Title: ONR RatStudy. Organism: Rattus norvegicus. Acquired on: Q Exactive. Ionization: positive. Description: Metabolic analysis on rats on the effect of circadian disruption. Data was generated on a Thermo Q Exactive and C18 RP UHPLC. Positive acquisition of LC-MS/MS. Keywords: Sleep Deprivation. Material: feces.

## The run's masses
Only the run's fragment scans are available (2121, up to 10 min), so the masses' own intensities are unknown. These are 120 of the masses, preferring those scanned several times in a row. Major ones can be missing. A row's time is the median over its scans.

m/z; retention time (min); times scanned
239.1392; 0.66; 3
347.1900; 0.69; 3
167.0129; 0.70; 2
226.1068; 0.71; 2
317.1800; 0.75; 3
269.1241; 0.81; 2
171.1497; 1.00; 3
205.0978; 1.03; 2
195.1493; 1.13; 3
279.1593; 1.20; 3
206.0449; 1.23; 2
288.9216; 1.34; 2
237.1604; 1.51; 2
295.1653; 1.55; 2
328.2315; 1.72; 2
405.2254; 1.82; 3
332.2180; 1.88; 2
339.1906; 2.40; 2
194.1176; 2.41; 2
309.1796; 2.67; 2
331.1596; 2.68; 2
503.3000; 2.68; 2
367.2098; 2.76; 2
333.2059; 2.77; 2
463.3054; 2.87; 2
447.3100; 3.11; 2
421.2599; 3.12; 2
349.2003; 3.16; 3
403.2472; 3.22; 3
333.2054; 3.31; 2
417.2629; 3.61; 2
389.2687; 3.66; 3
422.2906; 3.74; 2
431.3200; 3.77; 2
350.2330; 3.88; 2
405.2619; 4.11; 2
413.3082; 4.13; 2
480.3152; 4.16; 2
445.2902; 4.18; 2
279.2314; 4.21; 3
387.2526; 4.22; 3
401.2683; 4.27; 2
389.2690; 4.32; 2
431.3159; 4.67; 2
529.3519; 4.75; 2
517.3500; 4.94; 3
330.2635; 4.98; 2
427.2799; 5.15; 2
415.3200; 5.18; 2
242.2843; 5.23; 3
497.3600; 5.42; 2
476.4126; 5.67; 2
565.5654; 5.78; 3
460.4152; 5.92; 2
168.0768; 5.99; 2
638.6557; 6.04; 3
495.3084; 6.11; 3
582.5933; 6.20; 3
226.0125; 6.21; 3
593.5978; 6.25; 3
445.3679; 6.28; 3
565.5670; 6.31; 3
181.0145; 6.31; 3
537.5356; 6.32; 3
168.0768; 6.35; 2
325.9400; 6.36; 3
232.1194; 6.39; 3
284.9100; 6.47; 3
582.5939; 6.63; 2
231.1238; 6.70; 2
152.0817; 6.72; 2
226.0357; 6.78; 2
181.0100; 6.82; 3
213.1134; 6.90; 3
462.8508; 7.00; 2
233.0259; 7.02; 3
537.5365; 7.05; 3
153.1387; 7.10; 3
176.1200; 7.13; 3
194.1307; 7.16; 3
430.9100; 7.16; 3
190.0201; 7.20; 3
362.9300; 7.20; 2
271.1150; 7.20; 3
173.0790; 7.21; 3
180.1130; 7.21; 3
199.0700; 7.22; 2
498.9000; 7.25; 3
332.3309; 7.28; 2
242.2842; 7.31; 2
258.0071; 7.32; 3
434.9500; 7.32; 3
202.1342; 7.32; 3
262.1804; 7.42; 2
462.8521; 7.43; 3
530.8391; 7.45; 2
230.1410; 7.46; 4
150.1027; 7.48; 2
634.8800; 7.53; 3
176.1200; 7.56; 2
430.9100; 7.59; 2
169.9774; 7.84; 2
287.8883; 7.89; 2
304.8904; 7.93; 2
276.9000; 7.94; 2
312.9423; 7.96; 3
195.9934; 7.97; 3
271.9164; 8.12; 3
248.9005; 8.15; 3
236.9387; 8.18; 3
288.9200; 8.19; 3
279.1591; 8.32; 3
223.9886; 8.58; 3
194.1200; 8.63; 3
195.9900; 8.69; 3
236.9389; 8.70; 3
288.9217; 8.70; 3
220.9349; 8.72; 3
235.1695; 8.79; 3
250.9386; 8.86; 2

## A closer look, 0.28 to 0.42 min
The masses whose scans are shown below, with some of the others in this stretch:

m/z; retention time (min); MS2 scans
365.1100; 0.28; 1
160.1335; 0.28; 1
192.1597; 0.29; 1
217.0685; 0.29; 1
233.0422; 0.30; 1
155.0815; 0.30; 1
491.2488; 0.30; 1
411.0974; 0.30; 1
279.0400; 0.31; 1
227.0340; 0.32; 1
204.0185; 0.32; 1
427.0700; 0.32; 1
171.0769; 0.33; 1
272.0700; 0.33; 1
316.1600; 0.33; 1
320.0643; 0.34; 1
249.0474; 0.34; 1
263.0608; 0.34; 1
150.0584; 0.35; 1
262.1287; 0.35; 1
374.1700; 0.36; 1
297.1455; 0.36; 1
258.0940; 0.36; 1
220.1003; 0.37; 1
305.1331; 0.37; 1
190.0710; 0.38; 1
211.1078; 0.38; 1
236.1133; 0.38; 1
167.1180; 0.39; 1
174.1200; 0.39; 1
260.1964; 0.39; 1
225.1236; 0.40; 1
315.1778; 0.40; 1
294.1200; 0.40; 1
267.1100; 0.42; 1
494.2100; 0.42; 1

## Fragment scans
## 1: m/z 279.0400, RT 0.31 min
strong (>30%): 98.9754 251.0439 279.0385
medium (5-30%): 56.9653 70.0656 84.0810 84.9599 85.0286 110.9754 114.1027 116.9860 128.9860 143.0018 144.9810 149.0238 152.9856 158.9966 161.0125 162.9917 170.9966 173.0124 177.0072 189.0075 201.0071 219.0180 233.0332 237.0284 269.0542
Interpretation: Reads as calcium adduct ion (CaC8H15O8+).

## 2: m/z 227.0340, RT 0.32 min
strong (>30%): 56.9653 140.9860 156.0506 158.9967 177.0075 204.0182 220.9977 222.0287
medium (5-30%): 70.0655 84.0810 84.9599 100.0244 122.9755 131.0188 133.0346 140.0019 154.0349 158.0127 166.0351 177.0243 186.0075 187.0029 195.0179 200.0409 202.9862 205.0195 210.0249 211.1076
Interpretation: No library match. No formula scored well. Low-mass fragments fit 70.0655 C4H8N+.

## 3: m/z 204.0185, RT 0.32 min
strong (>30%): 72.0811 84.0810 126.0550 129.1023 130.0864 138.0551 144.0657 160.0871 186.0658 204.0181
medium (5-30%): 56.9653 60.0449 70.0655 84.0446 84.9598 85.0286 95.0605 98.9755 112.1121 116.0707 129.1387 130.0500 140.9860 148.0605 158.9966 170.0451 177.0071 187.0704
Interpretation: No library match. No formula scored well. Precursor loses HCN to 177.0071, CH3NO to 158.9966. Low-mass fragments fit 130.0500 C5H8NO3+, 95.0605 C5H7N2+, 85.0286 C4H5O2+, 84.0446 C4H6NO+, 60.0449 C2H6NO+.

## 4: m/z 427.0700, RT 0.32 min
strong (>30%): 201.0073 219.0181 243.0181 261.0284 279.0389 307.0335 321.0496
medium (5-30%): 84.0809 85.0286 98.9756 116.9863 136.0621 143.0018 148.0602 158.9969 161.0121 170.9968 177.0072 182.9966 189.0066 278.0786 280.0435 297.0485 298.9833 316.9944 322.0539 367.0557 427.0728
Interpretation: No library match. No formula scored well. Low-mass fragments fit 85.0286 C4H5O2+, 84.0809 C5H10N+.

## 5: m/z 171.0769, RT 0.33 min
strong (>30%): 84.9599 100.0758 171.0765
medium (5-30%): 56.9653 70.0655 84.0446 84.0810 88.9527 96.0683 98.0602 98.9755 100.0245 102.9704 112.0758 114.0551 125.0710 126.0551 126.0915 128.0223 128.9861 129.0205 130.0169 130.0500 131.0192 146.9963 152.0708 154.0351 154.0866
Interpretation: Ion formula probably C7H11N2O3+. The call may need more than this one scan.

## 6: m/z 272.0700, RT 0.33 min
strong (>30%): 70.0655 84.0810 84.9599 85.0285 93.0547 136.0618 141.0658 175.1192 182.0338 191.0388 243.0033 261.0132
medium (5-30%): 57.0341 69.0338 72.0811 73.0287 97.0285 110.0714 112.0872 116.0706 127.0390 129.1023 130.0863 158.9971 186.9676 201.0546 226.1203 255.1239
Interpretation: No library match. Ranked ion formulas (unconfirmed): C10H14N3O4S+, score 0.18. Low-mass fragments fit 116.0706 C5H10NO2+, 93.0547 C3H9O3+, 85.0285 C4H5O2+, 84.0810 C5H10N+, 73.0287 C3H5O2+, 72.0811 C4H10N+, 70.0655 C4H8N+, 57.0341 C3H5O+.

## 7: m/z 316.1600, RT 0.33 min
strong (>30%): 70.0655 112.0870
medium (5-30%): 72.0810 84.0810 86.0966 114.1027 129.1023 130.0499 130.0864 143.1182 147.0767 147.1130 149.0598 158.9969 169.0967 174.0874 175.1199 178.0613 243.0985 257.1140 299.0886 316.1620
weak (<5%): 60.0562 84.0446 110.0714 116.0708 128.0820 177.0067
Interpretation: Likely formula C12H21N5O5 ([M+H]+, ion C12H22N5O5+).
Fragment ions:
m/z 316.1620 C12H22N5O5+ precursor
m/z 257.1140 C11H17N2O5+ (CH5N3 lost)
m/z 243.0985 C10H15N2O5+ (C2H7N3 lost)
m/z 175.1199 C6H15N4O2+
m/z 174.0874 C6H12N3O3+
m/z 169.0967 C8H13N2O2+
m/z 149.0598 C9H9O2+
m/z 147.1130 C6H15N2O2+
m/z 147.0767 C5H11N2O3+
m/z 143.1182 C7H15N2O+
m/z 130.0864 C6H12NO2+
m/z 130.0499 C5H8NO3+
m/z 129.1023 C6H13N2O+
m/z 128.0820 C5H10N3O+
m/z 116.0708 C5H10NO2+
m/z 114.1027 C5H12N3+
m/z 112.0870 C5H10N3+
m/z 110.0714 C5H8N3+
m/z 86.0966 C5H12N+
m/z 84.0810 C5H10N+
m/z 84.0446 C4H6NO+
m/z 72.0810 C4H10N+
m/z 70.0655 C4H8N+

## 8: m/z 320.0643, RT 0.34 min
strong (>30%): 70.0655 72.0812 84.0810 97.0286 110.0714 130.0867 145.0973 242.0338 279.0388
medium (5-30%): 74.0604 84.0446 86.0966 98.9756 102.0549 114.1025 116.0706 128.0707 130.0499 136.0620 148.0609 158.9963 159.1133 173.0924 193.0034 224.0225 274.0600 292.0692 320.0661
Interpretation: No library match. Ranked ion formulas (unconfirmed): C10H15N3O7P+, score 0.31; C11H15ClN3O6+, score 0.10. Precursor loses CO to 292.0692, CH2O2 to 274.0600. Low-mass fragments fit 130.0499 C5H8NO3+, 116.0706 C5H10NO2+, 102.0549 C4H8NO2+, 86.0966 C5H12N+, 84.0810 C5H10N+, 84.0446 C4H6NO+, 74.0604 C3H8NO+, 72.0812 C4H10N+, 70.0655 C4H8N+.

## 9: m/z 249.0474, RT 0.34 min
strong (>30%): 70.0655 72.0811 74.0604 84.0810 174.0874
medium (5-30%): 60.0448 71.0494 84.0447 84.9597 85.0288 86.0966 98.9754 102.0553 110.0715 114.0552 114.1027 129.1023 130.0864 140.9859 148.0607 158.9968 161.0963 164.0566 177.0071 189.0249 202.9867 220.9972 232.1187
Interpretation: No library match. No formula scored well. Low-mass fragments fit 114.0552 C5H8NO2+, 102.0553 C4H8NO2+, 85.0288 C4H5O2+, 84.0447 C4H6NO+, 74.0604 C3H8NO+, 70.0655 C4H8N+, 60.0448 C2H6NO+.

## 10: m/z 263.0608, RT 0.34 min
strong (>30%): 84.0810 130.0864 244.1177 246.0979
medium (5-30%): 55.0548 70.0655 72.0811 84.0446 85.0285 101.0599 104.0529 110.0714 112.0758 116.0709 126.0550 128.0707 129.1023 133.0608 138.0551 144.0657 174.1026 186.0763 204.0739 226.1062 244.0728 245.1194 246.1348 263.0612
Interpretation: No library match. No formula scored well. Low-mass fragments fit 84.0446 C4H6NO+, 70.0655 C4H8N+, 55.0548 C4H7+.

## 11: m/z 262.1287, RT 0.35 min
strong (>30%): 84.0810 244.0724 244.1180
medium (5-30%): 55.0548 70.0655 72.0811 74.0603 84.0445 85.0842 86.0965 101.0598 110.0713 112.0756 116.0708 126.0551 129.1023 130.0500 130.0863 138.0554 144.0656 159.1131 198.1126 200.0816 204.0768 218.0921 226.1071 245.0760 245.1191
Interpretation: Ion formula probably C11H20NO6+.
Fragment ions:
m/z 244.1180 C11H18NO5+ (H2O lost)
m/z 226.1071 C11H16NO4+ (2 H2O lost)
m/z 198.1126 C10H16NO3+ (CH2O2 + H2O lost)
m/z 144.0656 C6H10NO3+
m/z 138.0554 C7H8NO2+
m/z 130.0863 C6H12NO2+
m/z 130.0500 C5H8NO3+
m/z 126.0551 C6H8NO2+
m/z 116.0708 C5H10NO2+
m/z 112.0756 C6H10NO+
m/z 101.0598 C5H9O2+
m/z 86.0965 C5H12N+
m/z 84.0810 C5H10N+
m/z 84.0445 C4H6NO+
m/z 74.0603 C3H8NO+
m/z 72.0811 C4H10N+
m/z 70.0655 C4H8N+
m/z 55.0548 C4H7+
Candidates for C11H19NO6 [M+H]+, with the chance of each:
14% Mycosporine serinol, COC1=C(NC(CO)CO)CC(O)(CO)CC1=O
86% other

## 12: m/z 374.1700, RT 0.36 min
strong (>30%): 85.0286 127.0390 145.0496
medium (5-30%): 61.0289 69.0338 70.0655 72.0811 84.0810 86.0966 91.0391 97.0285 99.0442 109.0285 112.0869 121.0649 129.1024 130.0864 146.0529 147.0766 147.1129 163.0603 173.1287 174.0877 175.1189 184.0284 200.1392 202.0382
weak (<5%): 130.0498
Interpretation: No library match. Ranked ion formulas (unconfirmed): C19H24N3O5+, score 0.14. Low-mass fragments fit 91.0391 C3H7O3+, 86.0966 C5H12N+, 85.0286 C4H5O2+, 84.0810 C5H10N+, 72.0811 C4H10N+, 70.0655 C4H8N+, 61.0289 C2H5O2+.

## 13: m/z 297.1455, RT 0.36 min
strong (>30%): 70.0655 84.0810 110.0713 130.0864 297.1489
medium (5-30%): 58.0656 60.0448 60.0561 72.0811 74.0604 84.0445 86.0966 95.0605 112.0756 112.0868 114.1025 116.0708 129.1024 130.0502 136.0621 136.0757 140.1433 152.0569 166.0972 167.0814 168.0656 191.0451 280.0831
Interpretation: Likely formula C14H20N2O5 ([M+H]+, ion C14H21N2O5+). This scan alone may not settle the call.
Fragment ions:
m/z 168.0656 C8H10NO3+
m/z 167.0814 C8H11N2O2+
m/z 140.1433 C9H18N+
m/z 136.0757 C8H10NO+
m/z 136.0621 C7H8N2O+•
m/z 130.0864 C6H12NO2+
m/z 130.0502 C5H8NO3+
m/z 129.1024 C6H13N2O+
m/z 116.0708 C5H10NO2+
m/z 95.0605 C5H7N2+
m/z 86.0966 C5H12N+
m/z 84.0810 C5H10N+
m/z 84.0445 C4H6NO+
m/z 74.0604 C3H8NO+
m/z 72.0811 C4H10N+
m/z 70.0655 C4H8N+
m/z 60.0448 C2H6NO+
m/z 58.0656 C3H8N+

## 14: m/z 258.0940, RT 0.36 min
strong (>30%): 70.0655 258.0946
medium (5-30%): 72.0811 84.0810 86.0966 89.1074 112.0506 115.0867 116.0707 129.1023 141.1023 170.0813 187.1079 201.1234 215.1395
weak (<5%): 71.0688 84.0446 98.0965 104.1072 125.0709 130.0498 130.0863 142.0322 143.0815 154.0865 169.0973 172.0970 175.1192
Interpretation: Tentatively Methyl 2-acetamido-2-deoxy-glucopyranoside, COC1OC(CO)C(O)C(O)C1NC(C)=O or a related isomer (C9H17NO6, [M+Na]+). Likely class: Organooxygen compounds. Another ion of the same compound would help confirm this.
Fragment ions:
m/z 258.0946 C9H17NNaO6+ precursor
m/z 172.0970 C8H14NO3+ (CH3NaO3 lost)
m/z 170.0813 C8H12NO3+
m/z 154.0865 C8H12NO2+
m/z 116.0707 C5H10NO2+
m/z 98.0965 C6H12N+
m/z 86.0966 C5H12N+
m/z 84.0810 C5H10N+
m/z 84.0446 C4H6NO+
m/z 72.0811 C4H10N+
m/z 70.0655 C4H8N+

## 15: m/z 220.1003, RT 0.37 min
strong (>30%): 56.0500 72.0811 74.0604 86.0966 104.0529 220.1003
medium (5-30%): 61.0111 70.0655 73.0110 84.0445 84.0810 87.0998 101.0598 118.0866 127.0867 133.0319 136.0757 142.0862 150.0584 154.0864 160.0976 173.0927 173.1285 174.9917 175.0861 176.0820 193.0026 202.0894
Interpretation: Likely formula C9H17NO3S ([M+H]+, ion C9H18NO3S+). Likely class: Carboxylic acids and derivatives.
Fragment ions:
m/z 220.1003 C9H18NO3S+ precursor
m/z 202.0894 C9H16NO2S+ (H2O lost)
m/z 160.0976 C7H14NO3+ (C2H4S lost)
m/z 154.0864 C8H12NO2+
m/z 150.0584 C5H12NO2S+ (C4H6O lost)
m/z 142.0862 C7H12NO2+ (C2H6OS lost)
m/z 136.0757 C8H10NO+
m/z 133.0319 C5H9O2S+ (C4H9NO lost)
m/z 118.0866 C5H12NO2+
m/z 104.0529 C4H10NS+
m/z 101.0598 C5H9O2+
m/z 86.0966 C5H12N+
m/z 84.0810 C5H10N+
m/z 84.0445 C4H6NO+
m/z 74.0604 C3H8NO+
m/z 73.0110 C3H5S+
m/z 72.0811 C4H10N+
m/z 70.0655 C4H8N+
m/z 61.0111 C2H5S+
m/z 56.0500 C3H6N+

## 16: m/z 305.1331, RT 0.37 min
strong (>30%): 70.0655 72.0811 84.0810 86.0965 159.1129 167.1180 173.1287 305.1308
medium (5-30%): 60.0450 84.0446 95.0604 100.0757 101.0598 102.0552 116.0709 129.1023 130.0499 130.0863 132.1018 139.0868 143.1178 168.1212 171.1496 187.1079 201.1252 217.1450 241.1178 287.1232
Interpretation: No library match. Ranked ion formulas (unconfirmed): C12H21N2O7+, score 0.57. The first would be C12H20N2O7 as [M+H]+. Assuming C12H21N2O7+: peaks explained: 287.1232 C12H19N2O6+, 241.1178 C11H17N2O4+, 217.1450 C11H21O4+, 187.1079 C8H15N2O3+, 173.1287 C8H17N2O2+, 171.1496 C9H19N2O+, 167.1180 C9H15N2O+, 159.1129 C7H15N2O2+, 143.1178 C7H15N2O+, 139.0868 C7H11N2O+, 132.1018 C6H14NO2+, 130.0863 C6H12NO2+, 130.0499 C5H8NO3+, 129.1023 C6H13N2O+, 116.0709 C5H10NO2+, 102.0552 C4H8NO2+, 101.0598 C5H9O2+, 100.0757 C5H10NO+, 95.0604 C5H7N2+, 86.0965 C5H12N+, 84.0810 C5H10N+, 84.0446 C4H6NO+, 72.0811 C4H10N+, 70.0655 C4H8N+, 60.0450 C2H6NO+. Precursor loses H2O to 287.1232, CH2O2 + H2O to 241.1178, C6H8O6 to 129.1023, C8H13NO5 to 102.0552.

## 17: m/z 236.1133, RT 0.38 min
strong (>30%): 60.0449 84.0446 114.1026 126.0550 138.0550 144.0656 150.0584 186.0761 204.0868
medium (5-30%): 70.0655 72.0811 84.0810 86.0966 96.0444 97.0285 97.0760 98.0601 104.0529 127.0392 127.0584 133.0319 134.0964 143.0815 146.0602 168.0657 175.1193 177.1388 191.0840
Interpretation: Elutes with scan 14, and together they fit one molecule, C9H17NO6, as [M+Na]+ there and [M+H]+ here. Likely Methyl 2-acetamido-2-deoxy-glucopyranoside, COC1OC(CO)C(O)C(O)C1NC(C)=O or a close isomer (C9H17NO6, [M+H]+). Likely class: Organooxygen compounds.
Fragment ions:
m/z 204.0868 C8H14NO5+ (CH4O lost)
m/z 186.0761 C8H12NO4+
m/z 168.0657 C8H10NO3+
m/z 146.0602 C9H8NO+
m/z 144.0656 C6H10NO3+ (C3H8O3 lost)
m/z 138.0550 C7H8NO2+
m/z 127.0392 C6H7O3+
m/z 126.0550 C6H8NO2+
m/z 98.0601 C5H8NO+
m/z 97.0285 C5H5O2+
m/z 96.0444 C5H6NO+
m/z 86.0966 C5H12N+
m/z 84.0810 C5H10N+
m/z 84.0446 C4H6NO+
m/z 72.0811 C4H10N+
m/z 70.0655 C4H8N+
m/z 60.0449 C2H6NO+
Candidates for C9H17NO6 [M+H]+, with the chance of each:
21% Methyl 2-acetamido-2-deoxy-glucopyranoside, COC1OC(CO)C(O)C(O)C1NC(C)=O
4% COC1C(O)C(CO)OC(O)C1NC(C)=O
75% other

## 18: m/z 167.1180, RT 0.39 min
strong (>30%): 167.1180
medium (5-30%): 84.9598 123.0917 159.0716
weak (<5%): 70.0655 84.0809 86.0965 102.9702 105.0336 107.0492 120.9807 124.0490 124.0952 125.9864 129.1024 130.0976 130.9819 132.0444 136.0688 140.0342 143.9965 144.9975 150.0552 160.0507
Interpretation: Ion formula probably C9H15N2O+.

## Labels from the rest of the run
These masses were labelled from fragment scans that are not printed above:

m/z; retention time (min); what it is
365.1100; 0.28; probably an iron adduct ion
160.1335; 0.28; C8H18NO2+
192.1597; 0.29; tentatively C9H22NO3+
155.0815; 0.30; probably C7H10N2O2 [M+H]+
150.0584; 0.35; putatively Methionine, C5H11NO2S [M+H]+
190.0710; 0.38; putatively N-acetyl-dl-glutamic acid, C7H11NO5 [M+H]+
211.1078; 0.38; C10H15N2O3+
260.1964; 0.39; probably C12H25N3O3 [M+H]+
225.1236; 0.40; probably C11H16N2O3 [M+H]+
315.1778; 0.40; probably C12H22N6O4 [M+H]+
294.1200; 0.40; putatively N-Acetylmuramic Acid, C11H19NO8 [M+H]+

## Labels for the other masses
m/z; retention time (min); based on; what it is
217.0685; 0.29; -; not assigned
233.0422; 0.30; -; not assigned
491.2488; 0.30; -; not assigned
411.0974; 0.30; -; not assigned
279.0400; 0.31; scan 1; probably a calcium adduct ion
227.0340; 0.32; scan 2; not assigned
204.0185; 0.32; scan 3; not assigned
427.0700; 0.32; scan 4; not assigned
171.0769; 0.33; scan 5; tentatively C7H11N2O3+
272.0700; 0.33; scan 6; not assigned
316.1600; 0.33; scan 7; probably C12H21N5O5 [M+H]+
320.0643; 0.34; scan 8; not assigned
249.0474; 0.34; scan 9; not assigned
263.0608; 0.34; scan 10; not assigned
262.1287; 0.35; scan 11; tentatively C11H20NO6+
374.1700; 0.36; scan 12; not assigned
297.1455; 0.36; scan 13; probably C14H20N2O5 [M+H]+
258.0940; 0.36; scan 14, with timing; probably [M+Na]+ of the molecule that gives 236.1133 (likely Methyl 2-acetamido-2-deoxy-glucopyranoside or an isomer)
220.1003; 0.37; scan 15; probably C9H17NO3S [M+H]+
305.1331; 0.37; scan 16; not assigned
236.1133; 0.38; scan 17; likely Methyl 2-acetamido-2-deoxy-glucopyranoside or an isomer, C9H17NO6 [M+H]+
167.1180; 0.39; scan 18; tentatively C9H15N2O+
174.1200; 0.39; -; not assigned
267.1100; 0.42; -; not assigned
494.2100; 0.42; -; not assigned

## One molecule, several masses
- At 0.38 min, 2 masses probably come from one molecule, likely Methyl 2-acetamido-2-deoxy-glucopyranoside or an isomer (C9H17NO6): 236.1133 [M+H]+ and 258.0940 [M+Na]+.